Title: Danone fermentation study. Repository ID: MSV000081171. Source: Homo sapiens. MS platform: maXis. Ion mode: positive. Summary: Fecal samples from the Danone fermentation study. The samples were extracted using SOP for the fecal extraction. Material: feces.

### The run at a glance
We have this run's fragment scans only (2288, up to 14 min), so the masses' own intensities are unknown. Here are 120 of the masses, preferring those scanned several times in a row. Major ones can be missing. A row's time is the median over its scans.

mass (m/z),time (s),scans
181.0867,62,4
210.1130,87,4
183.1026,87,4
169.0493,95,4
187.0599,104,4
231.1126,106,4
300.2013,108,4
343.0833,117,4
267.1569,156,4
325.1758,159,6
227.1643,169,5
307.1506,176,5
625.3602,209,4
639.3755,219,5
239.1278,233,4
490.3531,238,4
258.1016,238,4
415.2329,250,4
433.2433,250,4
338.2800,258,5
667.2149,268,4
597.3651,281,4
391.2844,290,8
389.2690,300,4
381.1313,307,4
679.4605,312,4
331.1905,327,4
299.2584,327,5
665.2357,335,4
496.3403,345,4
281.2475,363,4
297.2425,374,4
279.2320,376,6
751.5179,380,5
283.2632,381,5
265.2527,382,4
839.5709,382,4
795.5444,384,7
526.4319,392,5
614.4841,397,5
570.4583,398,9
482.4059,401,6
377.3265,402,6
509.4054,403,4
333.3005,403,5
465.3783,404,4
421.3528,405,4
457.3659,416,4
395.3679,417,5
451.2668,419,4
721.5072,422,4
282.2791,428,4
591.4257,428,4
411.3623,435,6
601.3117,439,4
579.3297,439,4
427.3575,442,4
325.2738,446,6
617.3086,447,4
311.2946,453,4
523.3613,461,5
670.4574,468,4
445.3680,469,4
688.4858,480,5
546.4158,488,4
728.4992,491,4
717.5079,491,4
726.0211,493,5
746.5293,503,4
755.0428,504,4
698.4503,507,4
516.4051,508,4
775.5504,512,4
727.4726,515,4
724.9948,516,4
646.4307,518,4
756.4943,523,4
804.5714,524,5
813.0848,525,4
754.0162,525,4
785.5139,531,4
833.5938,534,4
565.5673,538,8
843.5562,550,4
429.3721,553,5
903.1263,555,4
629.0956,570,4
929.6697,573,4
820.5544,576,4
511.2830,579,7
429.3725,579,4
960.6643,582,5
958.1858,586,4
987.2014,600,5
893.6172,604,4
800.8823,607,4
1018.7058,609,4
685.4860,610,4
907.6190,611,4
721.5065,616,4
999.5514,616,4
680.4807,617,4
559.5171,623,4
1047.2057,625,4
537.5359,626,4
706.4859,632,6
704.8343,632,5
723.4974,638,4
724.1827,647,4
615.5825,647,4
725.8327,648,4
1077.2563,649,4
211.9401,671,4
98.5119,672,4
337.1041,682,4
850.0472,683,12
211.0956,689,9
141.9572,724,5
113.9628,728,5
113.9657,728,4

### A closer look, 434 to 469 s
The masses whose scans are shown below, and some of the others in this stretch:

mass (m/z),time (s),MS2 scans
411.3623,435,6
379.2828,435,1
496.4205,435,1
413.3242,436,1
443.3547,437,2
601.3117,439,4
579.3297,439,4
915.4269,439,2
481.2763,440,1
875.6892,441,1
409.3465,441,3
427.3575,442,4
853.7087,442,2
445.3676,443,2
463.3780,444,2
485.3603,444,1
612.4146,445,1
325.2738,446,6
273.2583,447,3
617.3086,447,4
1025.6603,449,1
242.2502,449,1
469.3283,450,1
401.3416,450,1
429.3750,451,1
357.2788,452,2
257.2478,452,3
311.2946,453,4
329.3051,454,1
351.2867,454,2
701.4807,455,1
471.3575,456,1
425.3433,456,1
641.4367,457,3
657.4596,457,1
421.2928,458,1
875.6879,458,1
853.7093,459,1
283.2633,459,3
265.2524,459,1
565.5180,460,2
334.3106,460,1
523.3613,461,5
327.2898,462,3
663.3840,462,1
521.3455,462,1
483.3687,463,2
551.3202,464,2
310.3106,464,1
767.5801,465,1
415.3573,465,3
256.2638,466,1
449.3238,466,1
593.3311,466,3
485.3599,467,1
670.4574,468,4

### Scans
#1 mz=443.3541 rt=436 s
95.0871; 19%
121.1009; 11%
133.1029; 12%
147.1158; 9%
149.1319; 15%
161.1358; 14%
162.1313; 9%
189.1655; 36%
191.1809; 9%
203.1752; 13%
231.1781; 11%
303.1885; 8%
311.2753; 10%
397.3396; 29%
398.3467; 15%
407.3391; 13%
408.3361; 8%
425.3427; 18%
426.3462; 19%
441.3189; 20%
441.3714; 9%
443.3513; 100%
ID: Losses from the precursor: H2O to 425.3427. By mass alone: 149.1319 C11H17+, 121.1009 C9H13+. No confident formula. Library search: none.

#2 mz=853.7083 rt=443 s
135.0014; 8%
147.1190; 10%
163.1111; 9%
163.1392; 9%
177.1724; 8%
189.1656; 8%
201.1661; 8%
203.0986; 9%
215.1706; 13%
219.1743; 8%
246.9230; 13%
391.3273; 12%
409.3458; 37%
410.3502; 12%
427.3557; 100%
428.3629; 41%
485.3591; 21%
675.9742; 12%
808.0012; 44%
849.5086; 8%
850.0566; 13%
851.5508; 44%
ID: Composition C58H93O4+; not identified further. A better scan would help confirm this.

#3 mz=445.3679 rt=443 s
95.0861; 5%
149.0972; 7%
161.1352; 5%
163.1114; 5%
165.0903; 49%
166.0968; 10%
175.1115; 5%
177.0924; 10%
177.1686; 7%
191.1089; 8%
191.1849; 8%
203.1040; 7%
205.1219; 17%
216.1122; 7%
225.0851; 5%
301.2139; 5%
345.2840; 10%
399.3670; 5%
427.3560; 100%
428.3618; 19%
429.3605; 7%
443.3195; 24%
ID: Losses from the precursor: H2O to 427.3560. Composition C29H49O3+; not identified further. A better scan would help confirm this.
Structure candidates for C29H48O3 [M+H]+, most likely first: b-hydroxy-4b-methyl-5a-cholest-7-ene-4a-carboxylate, CC(C)CCCC(C)C1CCC2C3=CCC4C(C)(CCC(O)C4(C)C(=O)O)C3CCC21C 0.13 | something else 0.87

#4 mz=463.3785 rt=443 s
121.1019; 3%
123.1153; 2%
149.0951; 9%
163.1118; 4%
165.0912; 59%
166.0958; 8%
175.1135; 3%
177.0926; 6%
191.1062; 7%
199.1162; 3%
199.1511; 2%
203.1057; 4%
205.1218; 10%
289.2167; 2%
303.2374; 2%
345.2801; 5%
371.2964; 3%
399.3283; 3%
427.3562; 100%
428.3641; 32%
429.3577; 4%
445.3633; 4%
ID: Losses from the precursor: 2 H2O to 427.3562. Tentatively Cc1c(C)c2c(c(C)c1O)CCC(C)(CCCC(C)CCCC(C)(O)CCCC(C)(C)O)O2 or a related isomer (C29H50O4, [M+H]+).
Structure candidates for C29H50O4 [M+H]+, most likely first: Cc1c(C)c2c(c(C)c1O)CCC(C)(CCCC(C)CCCC(C)(O)CCCC(C)(C)O)O2 0.37 | CC1=C(C)C(=O)C(CCC(C)(O)CCCC(C)CCCC(C)CCCC(C)(C)O)=C(C)C1=O 0.10 | Cc1c(C)c2c(c(C)c1O)CCC(C)(CCCC(C)CC(O)CC(C)CCCC(C)(C)O)O2 0.09 | Cc1c(C)c2c(c(C)c1O)CC(O)C(C)(CCCC(C)CCCC(C)CCCC(C)CO)O2 (in silico) 0.04 | something else 0.40

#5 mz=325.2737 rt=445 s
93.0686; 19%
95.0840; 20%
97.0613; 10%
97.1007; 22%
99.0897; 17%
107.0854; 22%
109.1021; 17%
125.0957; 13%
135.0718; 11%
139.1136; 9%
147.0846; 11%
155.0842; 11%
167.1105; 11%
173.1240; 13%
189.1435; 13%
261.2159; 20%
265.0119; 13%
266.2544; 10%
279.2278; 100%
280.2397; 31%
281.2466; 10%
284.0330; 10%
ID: Composition C20H37O3+; not identified further.

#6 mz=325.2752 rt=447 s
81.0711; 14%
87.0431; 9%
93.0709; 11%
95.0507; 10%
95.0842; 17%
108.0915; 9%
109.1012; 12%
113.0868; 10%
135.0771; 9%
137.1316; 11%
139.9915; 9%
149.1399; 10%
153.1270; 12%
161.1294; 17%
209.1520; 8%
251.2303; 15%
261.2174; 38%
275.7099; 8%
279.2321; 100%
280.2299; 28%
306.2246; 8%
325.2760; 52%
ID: Losses from the precursor: C2H6O to 279.2321. By mass alone: 153.1270 C10H17O+, 149.1399 C5H17N4O+, 109.1012 C8H13+. No confident formula. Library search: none.

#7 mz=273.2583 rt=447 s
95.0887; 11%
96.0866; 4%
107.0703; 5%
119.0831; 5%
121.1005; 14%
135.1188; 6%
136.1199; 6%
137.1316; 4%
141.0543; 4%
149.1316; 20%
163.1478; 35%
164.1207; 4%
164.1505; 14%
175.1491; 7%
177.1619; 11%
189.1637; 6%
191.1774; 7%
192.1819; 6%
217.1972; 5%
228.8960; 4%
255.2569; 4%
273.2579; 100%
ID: Composition C20H33+; not identified further.

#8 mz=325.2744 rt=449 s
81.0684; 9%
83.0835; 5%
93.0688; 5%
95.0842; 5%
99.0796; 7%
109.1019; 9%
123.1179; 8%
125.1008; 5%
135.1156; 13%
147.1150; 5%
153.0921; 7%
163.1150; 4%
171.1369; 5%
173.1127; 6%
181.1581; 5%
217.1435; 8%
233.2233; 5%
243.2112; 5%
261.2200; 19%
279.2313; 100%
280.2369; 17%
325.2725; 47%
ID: Losses from the precursor: C2H6O to 279.2313. Composition C20H37O3+; not identified further. A better scan would help confirm this.

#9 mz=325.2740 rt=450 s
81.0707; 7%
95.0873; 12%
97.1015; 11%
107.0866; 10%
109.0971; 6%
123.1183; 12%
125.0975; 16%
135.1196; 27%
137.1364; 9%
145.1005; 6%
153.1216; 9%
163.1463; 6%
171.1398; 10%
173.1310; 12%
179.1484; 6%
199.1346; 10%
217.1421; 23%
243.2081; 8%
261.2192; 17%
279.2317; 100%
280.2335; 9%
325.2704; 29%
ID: Losses from the precursor: C2H6O to 279.2317. A weak lead: FA 18:2;O ethyl ester, C20H36O3, [M+H]+.

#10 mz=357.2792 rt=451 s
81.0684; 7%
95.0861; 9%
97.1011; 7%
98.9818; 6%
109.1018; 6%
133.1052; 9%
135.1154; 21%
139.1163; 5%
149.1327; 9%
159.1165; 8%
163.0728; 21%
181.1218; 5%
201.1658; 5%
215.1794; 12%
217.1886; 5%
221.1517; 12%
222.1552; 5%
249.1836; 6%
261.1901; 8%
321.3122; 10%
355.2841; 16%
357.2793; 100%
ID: Composition C24H37O2+; not identified further. A better scan would help confirm this.

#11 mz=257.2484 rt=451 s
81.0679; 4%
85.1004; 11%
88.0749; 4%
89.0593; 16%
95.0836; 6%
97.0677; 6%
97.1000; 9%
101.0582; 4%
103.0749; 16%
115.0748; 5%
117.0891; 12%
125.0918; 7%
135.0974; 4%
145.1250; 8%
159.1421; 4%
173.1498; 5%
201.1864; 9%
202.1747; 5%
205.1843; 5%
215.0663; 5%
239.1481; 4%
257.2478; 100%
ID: Losses from the precursor: C4H8 to 201.1864. Composition C16H33O2+; not identified further.

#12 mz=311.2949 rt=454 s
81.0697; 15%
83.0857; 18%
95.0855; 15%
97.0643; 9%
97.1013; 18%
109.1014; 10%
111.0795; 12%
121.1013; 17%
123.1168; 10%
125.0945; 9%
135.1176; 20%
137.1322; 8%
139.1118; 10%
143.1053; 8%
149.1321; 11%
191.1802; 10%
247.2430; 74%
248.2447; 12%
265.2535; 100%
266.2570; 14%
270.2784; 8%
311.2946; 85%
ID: Losses from the precursor: C2H6O to 265.2535. Composition C20H39O2+; not identified further.

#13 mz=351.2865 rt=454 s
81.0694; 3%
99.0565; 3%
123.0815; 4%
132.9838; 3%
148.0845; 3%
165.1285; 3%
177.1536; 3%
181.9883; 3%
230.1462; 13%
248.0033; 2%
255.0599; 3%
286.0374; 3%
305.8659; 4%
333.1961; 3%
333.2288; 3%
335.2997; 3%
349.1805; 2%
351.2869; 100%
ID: Composition C20H40NaO3+; not identified further. Another ion of the same compound would help confirm this.

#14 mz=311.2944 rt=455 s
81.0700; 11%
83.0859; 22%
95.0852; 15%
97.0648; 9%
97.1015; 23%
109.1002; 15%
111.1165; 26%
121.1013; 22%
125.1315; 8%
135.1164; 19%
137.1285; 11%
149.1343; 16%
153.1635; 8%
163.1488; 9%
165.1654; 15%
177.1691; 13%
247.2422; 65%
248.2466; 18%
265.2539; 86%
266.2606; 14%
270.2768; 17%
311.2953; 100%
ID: Composition C20H39O2+; not identified further. Likely class: Fatty Acyls.

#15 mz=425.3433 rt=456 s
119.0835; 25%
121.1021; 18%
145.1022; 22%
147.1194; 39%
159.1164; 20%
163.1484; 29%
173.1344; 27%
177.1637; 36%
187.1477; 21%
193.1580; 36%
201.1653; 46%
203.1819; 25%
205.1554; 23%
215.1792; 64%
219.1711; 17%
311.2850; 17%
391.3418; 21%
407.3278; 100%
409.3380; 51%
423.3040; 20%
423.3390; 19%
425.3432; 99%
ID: By mass alone: 163.1484 C12H19+, 159.1164 C12H15+. No confident formula. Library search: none.

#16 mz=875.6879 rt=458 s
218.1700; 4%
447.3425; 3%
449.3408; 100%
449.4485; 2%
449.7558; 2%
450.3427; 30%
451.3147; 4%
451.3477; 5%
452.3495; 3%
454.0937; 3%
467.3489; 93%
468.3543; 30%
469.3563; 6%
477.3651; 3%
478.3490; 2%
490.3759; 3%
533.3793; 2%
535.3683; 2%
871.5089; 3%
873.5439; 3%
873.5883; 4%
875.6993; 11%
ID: Composition C58H92NaO4+; not identified further. Another ion of the same compound would help confirm this.

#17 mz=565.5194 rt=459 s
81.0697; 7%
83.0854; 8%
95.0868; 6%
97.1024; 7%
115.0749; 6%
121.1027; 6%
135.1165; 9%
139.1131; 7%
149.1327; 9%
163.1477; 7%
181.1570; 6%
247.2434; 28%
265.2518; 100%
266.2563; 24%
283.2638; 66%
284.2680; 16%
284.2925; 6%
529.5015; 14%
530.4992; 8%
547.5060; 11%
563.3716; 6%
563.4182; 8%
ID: Losses from the precursor: H2O to 547.5060. Composition C36H69O4+; not identified further.

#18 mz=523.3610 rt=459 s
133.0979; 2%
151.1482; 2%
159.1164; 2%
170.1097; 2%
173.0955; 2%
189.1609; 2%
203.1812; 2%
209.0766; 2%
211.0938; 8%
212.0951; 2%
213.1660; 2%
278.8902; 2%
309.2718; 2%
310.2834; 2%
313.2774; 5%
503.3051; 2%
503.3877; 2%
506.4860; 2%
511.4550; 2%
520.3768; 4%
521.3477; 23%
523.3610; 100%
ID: Best ion formula, uncertain: C30H51O7+. A better scan would help confirm this.

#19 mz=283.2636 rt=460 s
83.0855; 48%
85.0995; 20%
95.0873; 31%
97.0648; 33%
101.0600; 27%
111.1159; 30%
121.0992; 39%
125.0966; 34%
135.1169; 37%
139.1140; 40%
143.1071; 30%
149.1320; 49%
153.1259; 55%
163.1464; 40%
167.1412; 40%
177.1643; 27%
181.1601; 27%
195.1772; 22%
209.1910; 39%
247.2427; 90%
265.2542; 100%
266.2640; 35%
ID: Losses from the precursor: 2 H2O to 247.2427. Composition C18H35O2+; not identified further. A better scan would help confirm this.

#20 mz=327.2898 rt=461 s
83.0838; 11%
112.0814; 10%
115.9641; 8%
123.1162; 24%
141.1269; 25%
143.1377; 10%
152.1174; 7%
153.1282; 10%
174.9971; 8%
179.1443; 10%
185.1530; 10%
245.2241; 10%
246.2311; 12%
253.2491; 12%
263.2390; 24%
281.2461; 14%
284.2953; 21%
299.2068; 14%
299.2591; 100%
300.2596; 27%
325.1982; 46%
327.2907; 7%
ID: Best ion formula, uncertain: C20H39O3+.

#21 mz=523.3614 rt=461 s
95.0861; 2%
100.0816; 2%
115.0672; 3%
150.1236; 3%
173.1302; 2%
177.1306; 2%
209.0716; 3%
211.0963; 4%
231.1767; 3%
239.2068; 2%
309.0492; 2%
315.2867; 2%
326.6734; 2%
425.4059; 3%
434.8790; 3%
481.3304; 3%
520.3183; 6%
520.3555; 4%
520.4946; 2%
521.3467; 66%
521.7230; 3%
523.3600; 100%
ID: Best ion formula, uncertain: C30H51O7+. A better scan would help confirm this.

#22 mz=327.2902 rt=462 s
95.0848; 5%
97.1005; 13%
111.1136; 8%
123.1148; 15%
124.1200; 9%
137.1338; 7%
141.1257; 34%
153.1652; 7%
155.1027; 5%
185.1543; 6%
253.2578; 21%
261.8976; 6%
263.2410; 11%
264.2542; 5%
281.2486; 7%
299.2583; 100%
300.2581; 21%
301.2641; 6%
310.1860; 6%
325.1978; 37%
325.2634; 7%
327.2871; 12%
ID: Losses from the precursor: C2H4 to 299.2583. Best ion formula, uncertain: C20H39O3+. A better scan would help confirm this.

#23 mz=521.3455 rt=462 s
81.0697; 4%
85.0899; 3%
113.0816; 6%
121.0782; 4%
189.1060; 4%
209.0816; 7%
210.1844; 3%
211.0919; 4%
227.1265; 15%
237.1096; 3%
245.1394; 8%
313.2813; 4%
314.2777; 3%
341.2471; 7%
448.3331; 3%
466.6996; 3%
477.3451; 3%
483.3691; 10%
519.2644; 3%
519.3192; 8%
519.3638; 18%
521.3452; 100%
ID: By mass alone: 113.0816 C4H9N4+, 81.0697 C6H9+. No confident formula. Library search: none.

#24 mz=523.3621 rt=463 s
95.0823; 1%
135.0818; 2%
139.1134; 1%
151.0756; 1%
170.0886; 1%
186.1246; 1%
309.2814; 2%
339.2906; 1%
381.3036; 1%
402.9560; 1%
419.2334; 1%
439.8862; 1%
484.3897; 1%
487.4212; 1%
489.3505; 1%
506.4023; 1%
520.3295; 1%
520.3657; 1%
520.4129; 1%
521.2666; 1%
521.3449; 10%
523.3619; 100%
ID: Best ion formula, uncertain: C30H51O7+. A better scan would help confirm this.

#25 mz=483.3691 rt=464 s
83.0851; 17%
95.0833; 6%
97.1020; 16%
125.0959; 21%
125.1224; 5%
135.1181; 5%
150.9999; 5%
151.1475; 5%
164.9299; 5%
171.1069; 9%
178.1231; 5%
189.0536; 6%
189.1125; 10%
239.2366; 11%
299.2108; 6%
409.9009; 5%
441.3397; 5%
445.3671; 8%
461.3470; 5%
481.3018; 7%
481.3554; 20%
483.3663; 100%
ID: By mass alone: 151.1475 C11H19+, 125.0959 C8H13O+, 83.0851 C6H11+. No confident formula. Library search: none.

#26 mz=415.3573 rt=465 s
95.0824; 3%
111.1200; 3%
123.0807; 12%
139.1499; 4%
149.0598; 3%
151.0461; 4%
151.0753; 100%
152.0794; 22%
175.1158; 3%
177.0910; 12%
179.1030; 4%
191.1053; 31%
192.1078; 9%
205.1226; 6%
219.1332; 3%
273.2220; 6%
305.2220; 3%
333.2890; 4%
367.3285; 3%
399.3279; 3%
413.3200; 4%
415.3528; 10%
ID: Best ion formula, uncertain: C28H47O2+. Likely class: Prenol lipids.
Structure candidates for C28H46O2 [M+H]+, most likely first: CC(C)=CCCC(C)CCCC(C)CCCC1(C)CCc2cc(O)c(C)c(C)c2O1 0.28 | CC(C)=CCCC(C)CCCC(C)CCCC1(C)CCc2c(C)c(O)cc(C)c2O1 0.13 | something else 0.59

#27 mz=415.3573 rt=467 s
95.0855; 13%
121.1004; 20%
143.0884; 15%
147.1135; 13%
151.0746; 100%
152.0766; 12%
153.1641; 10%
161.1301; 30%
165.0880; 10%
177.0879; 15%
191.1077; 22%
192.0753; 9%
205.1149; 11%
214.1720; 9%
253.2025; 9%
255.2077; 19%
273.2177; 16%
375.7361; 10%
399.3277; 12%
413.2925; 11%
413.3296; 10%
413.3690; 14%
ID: Best ion formula, uncertain: C28H47O2+.

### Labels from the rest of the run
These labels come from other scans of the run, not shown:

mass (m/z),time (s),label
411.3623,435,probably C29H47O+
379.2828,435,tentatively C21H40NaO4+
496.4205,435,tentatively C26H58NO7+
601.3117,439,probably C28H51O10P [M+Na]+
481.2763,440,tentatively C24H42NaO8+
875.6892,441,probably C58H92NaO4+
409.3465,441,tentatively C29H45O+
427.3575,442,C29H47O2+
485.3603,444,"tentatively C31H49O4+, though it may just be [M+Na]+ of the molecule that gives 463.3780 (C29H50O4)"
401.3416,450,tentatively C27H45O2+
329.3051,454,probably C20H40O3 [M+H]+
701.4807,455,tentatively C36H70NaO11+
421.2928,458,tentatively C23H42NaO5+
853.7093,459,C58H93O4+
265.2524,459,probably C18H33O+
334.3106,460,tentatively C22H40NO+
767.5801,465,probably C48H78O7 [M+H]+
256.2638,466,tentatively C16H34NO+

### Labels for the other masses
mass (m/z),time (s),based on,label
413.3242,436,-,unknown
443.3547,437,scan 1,unknown
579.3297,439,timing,probably [M+H]+ of the molecule that gives 601.3117 (C28H51O10P)
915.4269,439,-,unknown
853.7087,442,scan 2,probably C58H93O4+
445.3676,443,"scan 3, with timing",probably [M+H-H2O]+ of the molecule that gives 463.3780 (C29H50O4)
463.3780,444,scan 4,"tentatively Cc1c(C)c2c(c(C)c1O)CCC(C)(CCCC(C)CCCC(C)(O)CCCC(C)(C)O)O2 or an isomer, C29H50O4 [M+H]+"
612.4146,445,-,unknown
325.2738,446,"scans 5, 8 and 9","tentatively FA 18:2;O ethyl ester, C20H36O3 [M+H]+"
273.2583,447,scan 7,probably C20H33+
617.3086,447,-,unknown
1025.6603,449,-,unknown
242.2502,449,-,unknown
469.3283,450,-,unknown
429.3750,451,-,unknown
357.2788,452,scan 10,probably C24H37O2+
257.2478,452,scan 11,probably C16H33O2+
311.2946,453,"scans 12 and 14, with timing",probably [M+H-H2O]+ of the molecule that gives 329.3051 (C20H40O3)
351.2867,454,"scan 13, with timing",probably [M+Na]+ of the molecule that gives 329.3051 (C20H40O3)
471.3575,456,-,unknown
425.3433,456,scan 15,unknown
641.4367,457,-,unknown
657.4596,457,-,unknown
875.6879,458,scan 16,probably C58H92NaO4+
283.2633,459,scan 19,probably C18H35O2+
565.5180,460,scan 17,probably C36H69O4+
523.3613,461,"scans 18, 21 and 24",tentatively C30H51O7+
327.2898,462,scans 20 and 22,tentatively C20H39O3+
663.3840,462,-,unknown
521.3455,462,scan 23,unknown
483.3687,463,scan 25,unknown
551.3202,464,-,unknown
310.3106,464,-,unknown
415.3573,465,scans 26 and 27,tentatively C28H47O2+
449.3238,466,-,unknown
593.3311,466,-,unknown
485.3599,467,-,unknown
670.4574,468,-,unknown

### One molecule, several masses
- At 439 s, 2 masses probably come from one molecule, C28H51O10P: 601.3117 [M+Na]+ and 579.3297 [M+H]+.
- At 444 s, 2 masses probably come from one molecule, tentatively Cc1c(C)c2c(c(C)c1O)CCC(C)(CCCC(C)CCCC(C)(O)CCCC(C)(C)O)O2 or an isomer (C29H50O4): 463.3780 [M+H]+ and 445.3676 [M+H-H2O]+.
- At 454 s, 3 masses probably come from one molecule, C20H40O3: 329.3051 [M+H]+, 351.2867 [M+Na]+ and 311.2946 [M+H-H2O]+.